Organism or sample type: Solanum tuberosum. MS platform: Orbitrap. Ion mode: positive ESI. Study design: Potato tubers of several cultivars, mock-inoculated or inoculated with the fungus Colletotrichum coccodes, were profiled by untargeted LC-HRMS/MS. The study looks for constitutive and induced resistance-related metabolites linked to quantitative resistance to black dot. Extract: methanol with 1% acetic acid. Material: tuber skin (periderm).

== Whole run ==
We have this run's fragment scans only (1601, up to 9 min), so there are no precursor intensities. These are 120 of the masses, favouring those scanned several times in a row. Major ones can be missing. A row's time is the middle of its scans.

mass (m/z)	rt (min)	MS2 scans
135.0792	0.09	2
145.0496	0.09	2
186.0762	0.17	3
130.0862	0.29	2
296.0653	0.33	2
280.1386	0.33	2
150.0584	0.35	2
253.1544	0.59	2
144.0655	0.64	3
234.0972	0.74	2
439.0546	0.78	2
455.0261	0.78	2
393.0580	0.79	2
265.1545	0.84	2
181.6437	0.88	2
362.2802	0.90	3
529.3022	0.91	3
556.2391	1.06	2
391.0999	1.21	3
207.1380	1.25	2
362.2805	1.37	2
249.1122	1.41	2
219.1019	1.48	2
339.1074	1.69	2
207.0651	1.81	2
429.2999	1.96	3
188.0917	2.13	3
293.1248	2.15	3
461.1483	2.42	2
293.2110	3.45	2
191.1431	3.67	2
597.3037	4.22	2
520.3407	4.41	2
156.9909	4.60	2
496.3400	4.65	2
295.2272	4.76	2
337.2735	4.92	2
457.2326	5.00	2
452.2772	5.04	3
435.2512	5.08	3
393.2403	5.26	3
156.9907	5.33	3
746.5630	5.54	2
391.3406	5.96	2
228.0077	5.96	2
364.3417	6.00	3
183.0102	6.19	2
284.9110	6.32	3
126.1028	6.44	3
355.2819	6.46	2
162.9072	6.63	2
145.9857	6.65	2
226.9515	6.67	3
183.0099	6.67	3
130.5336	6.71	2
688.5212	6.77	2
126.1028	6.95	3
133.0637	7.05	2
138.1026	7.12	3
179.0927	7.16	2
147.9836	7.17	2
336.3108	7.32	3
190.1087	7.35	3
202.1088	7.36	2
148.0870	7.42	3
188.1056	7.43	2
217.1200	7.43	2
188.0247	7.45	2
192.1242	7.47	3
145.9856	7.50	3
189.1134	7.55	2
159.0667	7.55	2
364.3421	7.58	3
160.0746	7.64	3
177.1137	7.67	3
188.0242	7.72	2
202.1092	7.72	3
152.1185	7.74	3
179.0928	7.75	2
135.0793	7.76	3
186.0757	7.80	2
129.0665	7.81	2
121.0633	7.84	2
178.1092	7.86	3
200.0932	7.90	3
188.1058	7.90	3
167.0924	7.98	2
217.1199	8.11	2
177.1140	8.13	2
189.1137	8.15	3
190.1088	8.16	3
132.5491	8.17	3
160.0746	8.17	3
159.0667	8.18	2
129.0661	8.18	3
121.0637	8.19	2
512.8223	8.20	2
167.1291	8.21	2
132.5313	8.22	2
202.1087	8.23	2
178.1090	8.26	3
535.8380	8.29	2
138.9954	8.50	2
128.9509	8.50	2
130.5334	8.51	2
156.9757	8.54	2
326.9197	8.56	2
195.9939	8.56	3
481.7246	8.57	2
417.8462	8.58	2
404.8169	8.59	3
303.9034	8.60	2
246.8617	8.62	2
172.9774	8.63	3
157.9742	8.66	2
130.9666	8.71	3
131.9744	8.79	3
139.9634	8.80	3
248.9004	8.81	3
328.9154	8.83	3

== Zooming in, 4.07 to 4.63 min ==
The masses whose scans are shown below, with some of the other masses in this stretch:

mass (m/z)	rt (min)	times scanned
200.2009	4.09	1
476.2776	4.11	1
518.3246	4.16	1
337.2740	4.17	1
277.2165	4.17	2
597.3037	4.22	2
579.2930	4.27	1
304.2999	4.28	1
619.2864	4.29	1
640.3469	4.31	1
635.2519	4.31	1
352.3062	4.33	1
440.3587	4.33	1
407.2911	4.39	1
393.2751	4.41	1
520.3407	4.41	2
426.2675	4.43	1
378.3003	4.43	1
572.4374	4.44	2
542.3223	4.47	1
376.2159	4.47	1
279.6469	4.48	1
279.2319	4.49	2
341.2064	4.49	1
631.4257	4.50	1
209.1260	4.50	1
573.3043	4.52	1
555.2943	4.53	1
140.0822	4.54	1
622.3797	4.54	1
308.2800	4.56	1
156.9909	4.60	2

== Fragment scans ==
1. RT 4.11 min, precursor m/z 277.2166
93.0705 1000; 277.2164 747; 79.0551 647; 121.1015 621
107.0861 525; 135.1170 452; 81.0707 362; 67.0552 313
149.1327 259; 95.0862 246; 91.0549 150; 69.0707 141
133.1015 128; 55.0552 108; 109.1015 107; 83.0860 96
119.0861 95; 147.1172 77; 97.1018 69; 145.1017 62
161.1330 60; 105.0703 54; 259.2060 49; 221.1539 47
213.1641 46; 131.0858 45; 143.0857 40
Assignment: Composition C18H29O2+; not identified further. Likely class: Fatty Acyls.
Peaks:
  277.2164 C18H29O2+ (precursor)
  259.2060 C18H27O+ (H2O lost)
  221.1539 C14H21O2+ (C4H8 lost)
  213.1641 C16H21+
  161.1330 C12H17+ (C6H12O2 lost)
  149.1327 C11H17+ (C7H12O2 lost)
  147.1172 C11H15+ (C7H14O2 lost)
  145.1017 C11H13+ (C7H16O2 lost)
  143.0857 C11H11+
  135.1170 C10H15+ (C8H14O2 lost)
  133.1015 C10H13+ (C8H16O2 lost)
  131.0858 C10H11+ (C8H18O2 lost)
  121.1015 C9H13+ (C9H16O2 lost)
  119.0861 C9H11+ (C9H18O2 lost)
  109.1015 C8H13+ (C10H16O2 lost)
  107.0861 C8H11+ (C10H18O2 lost)
  105.0703 C8H9+ (C10H20O2 lost)
  97.1018 C7H13+ (C11H16O2 lost)
  95.0862 C7H11+ (C11H18O2 lost)
  93.0705 C7H9+ (C11H20O2 lost)
  91.0549 C7H7+ (C11H22O2 lost)
  83.0860 C6H11+ (C12H18O2 lost)
  81.0707 C6H9+ (C12H20O2 lost)
  79.0551 C6H7+ (C12H22O2 lost)
  69.0707 C5H9+
  67.0552 C5H7+
  55.0552 C4H7+

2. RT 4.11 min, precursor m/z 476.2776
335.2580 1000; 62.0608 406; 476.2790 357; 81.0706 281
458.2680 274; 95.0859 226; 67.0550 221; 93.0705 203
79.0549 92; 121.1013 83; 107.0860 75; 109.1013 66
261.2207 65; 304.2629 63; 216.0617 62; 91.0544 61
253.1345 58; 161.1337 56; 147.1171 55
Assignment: Fragments are those of a lysophosphatidylethanolamine. Mass fits LPE 18:3, C23H42NO7P, as [M+H]+.
Peaks:
  476.2790 C23H43NO7P+ (precursor)
  458.2680 C23H41NO6P+ (H2O lost)
  335.2580 C21H35O3+ (C2H8NO4P lost)
  304.2629 C20H34NO+ (C3H9O6P lost)
  261.2207 C18H29O+
  161.1337 C12H17+
  147.1171 C11H15+
  121.1013 C9H13+
  109.1013 C8H13+
  107.0860 C8H11+
  95.0859 C7H11+
  93.0705 C7H9+
  91.0544 C7H7+
  81.0706 C6H9+
  79.0549 C6H7+
  67.0550 C5H7+
  62.0608 C2H8NO+

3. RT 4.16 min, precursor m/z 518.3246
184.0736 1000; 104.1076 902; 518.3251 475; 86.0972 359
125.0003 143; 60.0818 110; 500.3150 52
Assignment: Fragments are those of a lysophosphatidylcholine. Mass fits LPC 18:3, C26H48NO7P, as [M+H]+.
Peaks:
  518.3251 C26H49NO7P+ (precursor)
  500.3150 C26H47NO6P+ (H2O lost)
  184.0736 C5H15NO4P+
  125.0003 C2H6O4P+
  104.1076 C5H14NO+
  86.0972 C5H12N+
  60.0818 C3H10N+

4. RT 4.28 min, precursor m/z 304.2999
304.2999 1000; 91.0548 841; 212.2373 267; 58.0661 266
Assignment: [M]+ of C21H38N: Benzododecinium, CCCCCCCCCCCC[N+](C)(C)Cc1ccccc1, or an isomer much like it. Likely class: Benzene and substituted derivatives.
Peaks:
  304.2999 C21H38N+ (precursor)
  212.2373 C14H30N+ (C7H8 lost)
  91.0548 C7H7+
  58.0661 C3H8N+

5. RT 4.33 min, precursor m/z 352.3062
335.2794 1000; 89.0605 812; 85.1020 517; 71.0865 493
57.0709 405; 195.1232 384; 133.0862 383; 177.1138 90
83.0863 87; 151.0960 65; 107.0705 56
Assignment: Likely formula C18H38O5 ([M+NH4]+, ion C18H42NO5+). Likely class: Organooxygen compounds.
Peaks:
  335.2794 C18H39O5+ (NH3 lost)
  195.1232 C8H19O5+ (C10H23N lost)
  151.0960 C6H15O4+
  107.0705 C4H11O3+
  85.1020 C6H13+
  83.0863 C6H11+
  71.0865 C5H11+
  57.0709 C4H9+
Structure candidates for C18H38O5 [M+NH4]+, most likely first:
  2-[2-[2-(2-decoxyethoxy)ethoxy]ethoxy]ethanol, CCCCCCCCCCOCCOCCOCCOCCO 0.37
  2-[2-[2-[2-(8-methylnonoxy)ethoxy]ethoxy]ethoxy]ethanol, CC(C)CCCCCCCOCCOCCOCCOCCO 0.05
  none of these 0.58

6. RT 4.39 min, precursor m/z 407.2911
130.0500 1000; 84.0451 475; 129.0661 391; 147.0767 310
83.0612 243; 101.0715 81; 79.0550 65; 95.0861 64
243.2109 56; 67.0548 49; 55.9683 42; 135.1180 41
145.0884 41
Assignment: [M+H]+ of C23H38N2O4. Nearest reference: FA 18:3 amide of glutamine; the fit is partial. Compound class: N-acyl amide.
Peaks:
  147.0767 C5H11N2O3+
  135.1180 C10H15+
  130.0500 C5H8NO3+
  129.0661 C5H9N2O2+
  101.0715 C4H9N2O+
  95.0861 C7H11+
  84.0451 C4H6NO+
  83.0612 C4H7N2+
  79.0550 C6H7+
  67.0548 C5H7+

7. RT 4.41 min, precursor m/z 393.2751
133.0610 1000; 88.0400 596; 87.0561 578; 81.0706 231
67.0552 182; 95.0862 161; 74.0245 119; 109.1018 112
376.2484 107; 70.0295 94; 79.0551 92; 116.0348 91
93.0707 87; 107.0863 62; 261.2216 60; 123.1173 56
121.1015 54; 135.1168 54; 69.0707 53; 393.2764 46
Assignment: Likely formula C22H36N2O4 ([M+H]+, ion C22H37N2O4+). Likely class: Carboxylic acids and derivatives.
Peaks:
  393.2764 C22H37N2O4+ (precursor)
  376.2484 C22H34NO4+ (NH3 lost)
  261.2216 C18H29O+ (C4H8N2O3 lost)
  135.1168 C10H15+
  133.0610 C4H9N2O3+
  123.1173 C9H15+
  121.1015 C9H13+
  116.0348 C4H6NO3+
  109.1018 C8H13+
  107.0863 C8H11+
  95.0862 C7H11+
  93.0707 C7H9+
  88.0400 C3H6NO2+
  87.0561 C3H7N2O+
  81.0706 C6H9+
  79.0551 C6H7+
  74.0245 C2H4NO2+
  70.0295 C3H4NO+
  69.0707 C5H9+
  67.0552 C5H7+

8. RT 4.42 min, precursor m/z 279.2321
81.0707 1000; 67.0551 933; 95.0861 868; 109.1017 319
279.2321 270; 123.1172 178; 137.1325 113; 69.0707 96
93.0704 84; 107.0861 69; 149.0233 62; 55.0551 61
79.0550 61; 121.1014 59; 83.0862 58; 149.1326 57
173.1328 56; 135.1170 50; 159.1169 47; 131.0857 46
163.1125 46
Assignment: Composition C18H31O2+; not identified further. Likely class: Fatty Acyls.
Peaks:
  279.2321 C18H31O2+ (precursor)
  163.1125 C11H15O+ (C7H16O lost)
  149.1326 C11H17+ (C7H14O2 lost)
  137.1325 C10H17+ (C8H14O2 lost)
  135.1170 C10H15+ (C8H16O2 lost)
  131.0857 C10H11+
  123.1172 C9H15+ (C9H16O2 lost)
  121.1014 C9H13+ (C9H18O2 lost)
  109.1017 C8H13+ (C10H18O2 lost)
  107.0861 C8H11+ (C10H20O2 lost)
  95.0861 C7H11+ (C11H20O2 lost)
  93.0704 C7H9+ (C11H22O2 lost)
  83.0862 C6H11+ (C12H20O2 lost)
  81.0707 C6H9+ (C12H22O2 lost)
  79.0550 C6H7+
  69.0707 C5H9+
  67.0551 C5H7+
  55.0551 C4H7+

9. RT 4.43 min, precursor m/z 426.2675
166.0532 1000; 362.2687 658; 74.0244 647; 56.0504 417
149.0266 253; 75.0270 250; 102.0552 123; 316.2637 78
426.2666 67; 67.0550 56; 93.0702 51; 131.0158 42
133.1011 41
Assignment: Likely formula C23H39NO4S ([M+H]+, ion C23H40NO4S+). Likely class: Carboxylic acids and derivatives.
Peaks:
  426.2666 C23H40NO4S+ (precursor)
  362.2687 C22H36NO3+ (CH4OS lost)
  316.2637 C21H34NO+ (C2H6O3S lost)
  166.0532 C5H12NO3S+
  149.0266 C5H9O3S+
  133.1011 C10H13+
  131.0158 C5H7O2S+
  102.0552 C4H8NO2+
  93.0702 C7H9+
  74.0244 C2H4NO2+
  67.0550 C5H7+
  56.0504 C3H6N+

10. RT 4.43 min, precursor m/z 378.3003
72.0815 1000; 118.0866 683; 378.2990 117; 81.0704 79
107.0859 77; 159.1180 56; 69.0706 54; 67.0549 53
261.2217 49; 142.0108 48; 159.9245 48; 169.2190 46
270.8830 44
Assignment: Composition C23H40NO3+; not identified further. Likely class: Carboxylic acids and derivatives.
Peaks:
  378.2990 C23H40NO3+ (precursor)
  261.2217 C18H29O+ (C5H11NO2 lost)
  159.1180 C12H15+
  118.0866 C5H12NO2+
  107.0859 C8H11+
  81.0704 C6H9+
  72.0815 C4H10N+
  69.0706 C5H9+
  67.0549 C5H7+

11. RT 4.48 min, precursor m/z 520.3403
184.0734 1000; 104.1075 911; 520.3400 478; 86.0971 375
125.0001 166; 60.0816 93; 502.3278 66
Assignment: Fragments are those of a lysophosphatidylcholine. Mass fits LPC 18:2, C26H50NO7P, as [M+H]+.
Peaks:
  520.3400 C26H51NO7P+ (precursor)
  502.3278 C26H49NO6P+ (H2O lost)
  184.0734 C5H15NO4P+
  125.0001 C2H6O4P+
  104.1075 C5H14NO+
  86.0971 C5H12N+
  60.0816 C3H10N+

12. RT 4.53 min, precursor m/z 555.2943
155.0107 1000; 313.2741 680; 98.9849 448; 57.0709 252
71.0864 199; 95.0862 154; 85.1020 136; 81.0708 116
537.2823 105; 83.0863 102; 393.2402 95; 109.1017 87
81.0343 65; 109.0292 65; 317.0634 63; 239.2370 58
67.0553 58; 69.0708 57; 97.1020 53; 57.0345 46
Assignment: Likely the lipid LPI 16:0 (C25H49O12P, [M+H-H2O]+).
Peaks:
  537.2823 C25H46O10P+ (H2O lost)
  393.2402 C19H38O6P+ (C6H10O5 lost)
  317.0634 C9H18O10P+
  313.2741 C19H37O3+
  239.2370 C16H31O+
  155.0107 C3H8O5P+
  109.1017 C8H13+
  109.0292 C6H5O2+
  98.9849 H4O4P+
  97.1020 C7H13+
  95.0862 C7H11+
  85.1020 C6H13+
  83.0863 C6H11+
  81.0708 C6H9+
  81.0343 C5H5O+
  71.0864 C5H11+
  69.0708 C5H9+
  67.0553 C5H7+
  57.0709 C4H9+
  57.0345 C3H5O+

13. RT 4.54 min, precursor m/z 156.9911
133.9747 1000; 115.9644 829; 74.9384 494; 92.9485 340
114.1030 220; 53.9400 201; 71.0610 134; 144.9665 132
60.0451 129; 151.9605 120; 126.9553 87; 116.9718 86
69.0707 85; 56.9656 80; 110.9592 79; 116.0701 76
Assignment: Reads as inorganic or metal-containing ion.

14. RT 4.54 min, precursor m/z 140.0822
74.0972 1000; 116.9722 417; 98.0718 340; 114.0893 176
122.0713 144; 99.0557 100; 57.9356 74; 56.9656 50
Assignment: Likely formula C6H9N3O ([M+H]+, ion C6H10N3O+).

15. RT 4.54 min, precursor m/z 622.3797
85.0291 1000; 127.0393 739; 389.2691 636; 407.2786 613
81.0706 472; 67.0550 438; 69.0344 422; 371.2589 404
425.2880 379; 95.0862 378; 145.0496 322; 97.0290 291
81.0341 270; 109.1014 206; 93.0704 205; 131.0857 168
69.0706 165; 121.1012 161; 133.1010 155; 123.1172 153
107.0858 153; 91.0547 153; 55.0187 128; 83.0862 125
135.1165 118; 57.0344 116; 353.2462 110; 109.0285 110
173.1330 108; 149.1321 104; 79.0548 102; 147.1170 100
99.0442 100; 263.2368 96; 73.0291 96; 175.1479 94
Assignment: Tentatively CCCCCC=CCC=CCCCCCCCC(=O)OCC1(OC2OC(CO)C(O)C(O)C2O)OC(CO)C(O)C1O or a related isomer (C30H52O12, [M+NH4]+).
Peaks:
  263.2368 C18H31O+
  175.1479 C13H19+
  173.1330 C13H17+
  149.1321 C11H17+
  147.1170 C11H15+
  145.0496 C6H9O4+
  135.1165 C10H15+
  133.1010 C10H13+
  131.0857 C10H11+
  127.0393 C6H7O3+
  123.1172 C9H15+
  121.1012 C9H13+
  109.1014 C8H13+
  109.0285 C6H5O2+
  107.0858 C8H11+
  99.0442 C5H7O2+
  97.0290 C5H5O2+
  95.0862 C7H11+
  93.0704 C7H9+
  91.0547 C7H7+
  85.0291 C4H5O2+
  83.0862 C6H11+
  81.0706 C6H9+
  81.0341 C5H5O+
  79.0548 C6H7+
  73.0291 C3H5O2+
  69.0706 C5H9+
  69.0344 C4H5O+
  67.0550 C5H7+
  57.0344 C3H5O+
  55.0187 C3H3O+

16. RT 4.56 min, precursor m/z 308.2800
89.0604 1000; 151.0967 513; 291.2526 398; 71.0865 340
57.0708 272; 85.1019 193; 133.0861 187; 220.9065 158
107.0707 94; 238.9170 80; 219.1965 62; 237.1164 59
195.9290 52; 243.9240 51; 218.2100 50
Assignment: Likely formula C16H34O4 ([M+NH4]+, ion C16H38NO4+). Likely class: Organooxygen compounds.
Peaks:
  291.2526 C16H35O4+ (NH3 lost)
  219.1965 C12H27O3+ (C4H11NO lost)
  151.0967 C6H15O4+ (C10H23N lost)
  107.0707 C4H11O3+
  85.1019 C6H13+
  71.0865 C5H11+
  57.0708 C4H9+
Structure candidates for C16H34O4 [M+NH4]+, most likely first:
  2-[2-(2-decoxyethoxy)ethoxy]ethanol, CCCCCCCCCCOCCOCCOCCO 0.49
  2-[2-[2-(8-methylnonoxy)ethoxy]ethoxy]ethanol, CC(C)CCCCCCCOCCOCCOCCO 0.14
  2-[2-[2-(3-methylnonoxy)ethoxy]ethoxy]ethanol, CCCCCCC(C)CCOCCOCCOCCO 0.06
  2-[2-[2-(7-methylnonoxy)ethoxy]ethoxy]ethanol, CCC(C)CCCCCCOCCOCCOCCO 0.04
  none of these 0.27

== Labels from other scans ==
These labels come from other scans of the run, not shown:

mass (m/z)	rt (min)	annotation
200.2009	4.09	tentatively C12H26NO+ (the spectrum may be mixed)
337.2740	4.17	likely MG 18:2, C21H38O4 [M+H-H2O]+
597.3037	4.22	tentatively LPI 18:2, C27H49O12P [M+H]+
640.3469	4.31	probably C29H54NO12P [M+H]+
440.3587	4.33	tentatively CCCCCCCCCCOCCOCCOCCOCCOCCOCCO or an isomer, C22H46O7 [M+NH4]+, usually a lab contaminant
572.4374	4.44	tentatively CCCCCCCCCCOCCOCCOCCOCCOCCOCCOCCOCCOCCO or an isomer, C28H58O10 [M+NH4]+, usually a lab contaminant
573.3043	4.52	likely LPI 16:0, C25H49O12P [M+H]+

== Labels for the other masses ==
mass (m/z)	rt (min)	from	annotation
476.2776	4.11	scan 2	LPE 18:3, C23H42NO7P [M+H]+
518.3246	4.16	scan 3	LPC 18:3, C26H48NO7P [M+H]+
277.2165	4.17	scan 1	C18H29O2+
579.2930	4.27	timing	probably [M+H-H2O]+ of the molecule that gives 597.3037 (tentatively LPI 18:2)
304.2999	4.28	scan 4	Benzododecinium or an isomer, C21H38N [M]+, usually a lab contaminant
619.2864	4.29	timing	probably [M+Na]+ of the molecule that gives 597.3037 (tentatively LPI 18:2)
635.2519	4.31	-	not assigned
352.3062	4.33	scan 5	probably C18H38O5 [M+NH4]+
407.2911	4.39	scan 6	tentatively FA 18:3 amide of glutamine or an isomer, C23H38N2O4 [M+H]+
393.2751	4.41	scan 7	probably C22H36N2O4 [M+H]+
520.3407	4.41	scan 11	LPC 18:2, C26H50NO7P [M+H]+
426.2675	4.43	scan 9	probably C23H39NO4S [M+H]+
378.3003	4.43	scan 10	C23H40NO3+
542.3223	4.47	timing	probably [M+Na]+ of the molecule that gives 520.3407 (LPC 18:2)
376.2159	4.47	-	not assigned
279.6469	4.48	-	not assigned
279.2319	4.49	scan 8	C18H31O2+
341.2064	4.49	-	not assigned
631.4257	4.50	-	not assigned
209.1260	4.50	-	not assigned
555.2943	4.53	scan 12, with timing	probably [M+H-H2O]+ of the molecule that gives 573.3043 (likely LPI 16:0)
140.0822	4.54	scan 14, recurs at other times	probably C6H9N3O [M+H]+ (perhaps background, or a peak's tail)
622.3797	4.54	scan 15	tentatively CCCCCC=CCC=CCCCCCCCC(=O)OCC1(OC2OC(CO)C(O)C(O)C2O)OC(CO)C(O)C1O or an isomer, C30H52O12 [M+NH4]+
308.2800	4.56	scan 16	probably C16H34O4 [M+NH4]+
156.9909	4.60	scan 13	probably an inorganic or metal-containing ion

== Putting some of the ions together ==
- At 4.22 min, 3 masses probably come from one molecule, tentatively LPI 18:2 (C27H49O12P): 597.3037 [M+H]+, 619.2864 [M+Na]+ and 579.2930 [M+H-H2O]+.
- At 4.41 min, 2 masses probably come from one molecule, LPC 18:2 (C26H50NO7P): 520.3407 [M+H]+ and 542.3223 [M+Na]+.
- At 4.52 min, 2 masses probably come from one molecule, likely LPI 16:0 (C25H49O12P): 573.3043 [M+H]+ and 555.2943 [M+H-H2O]+.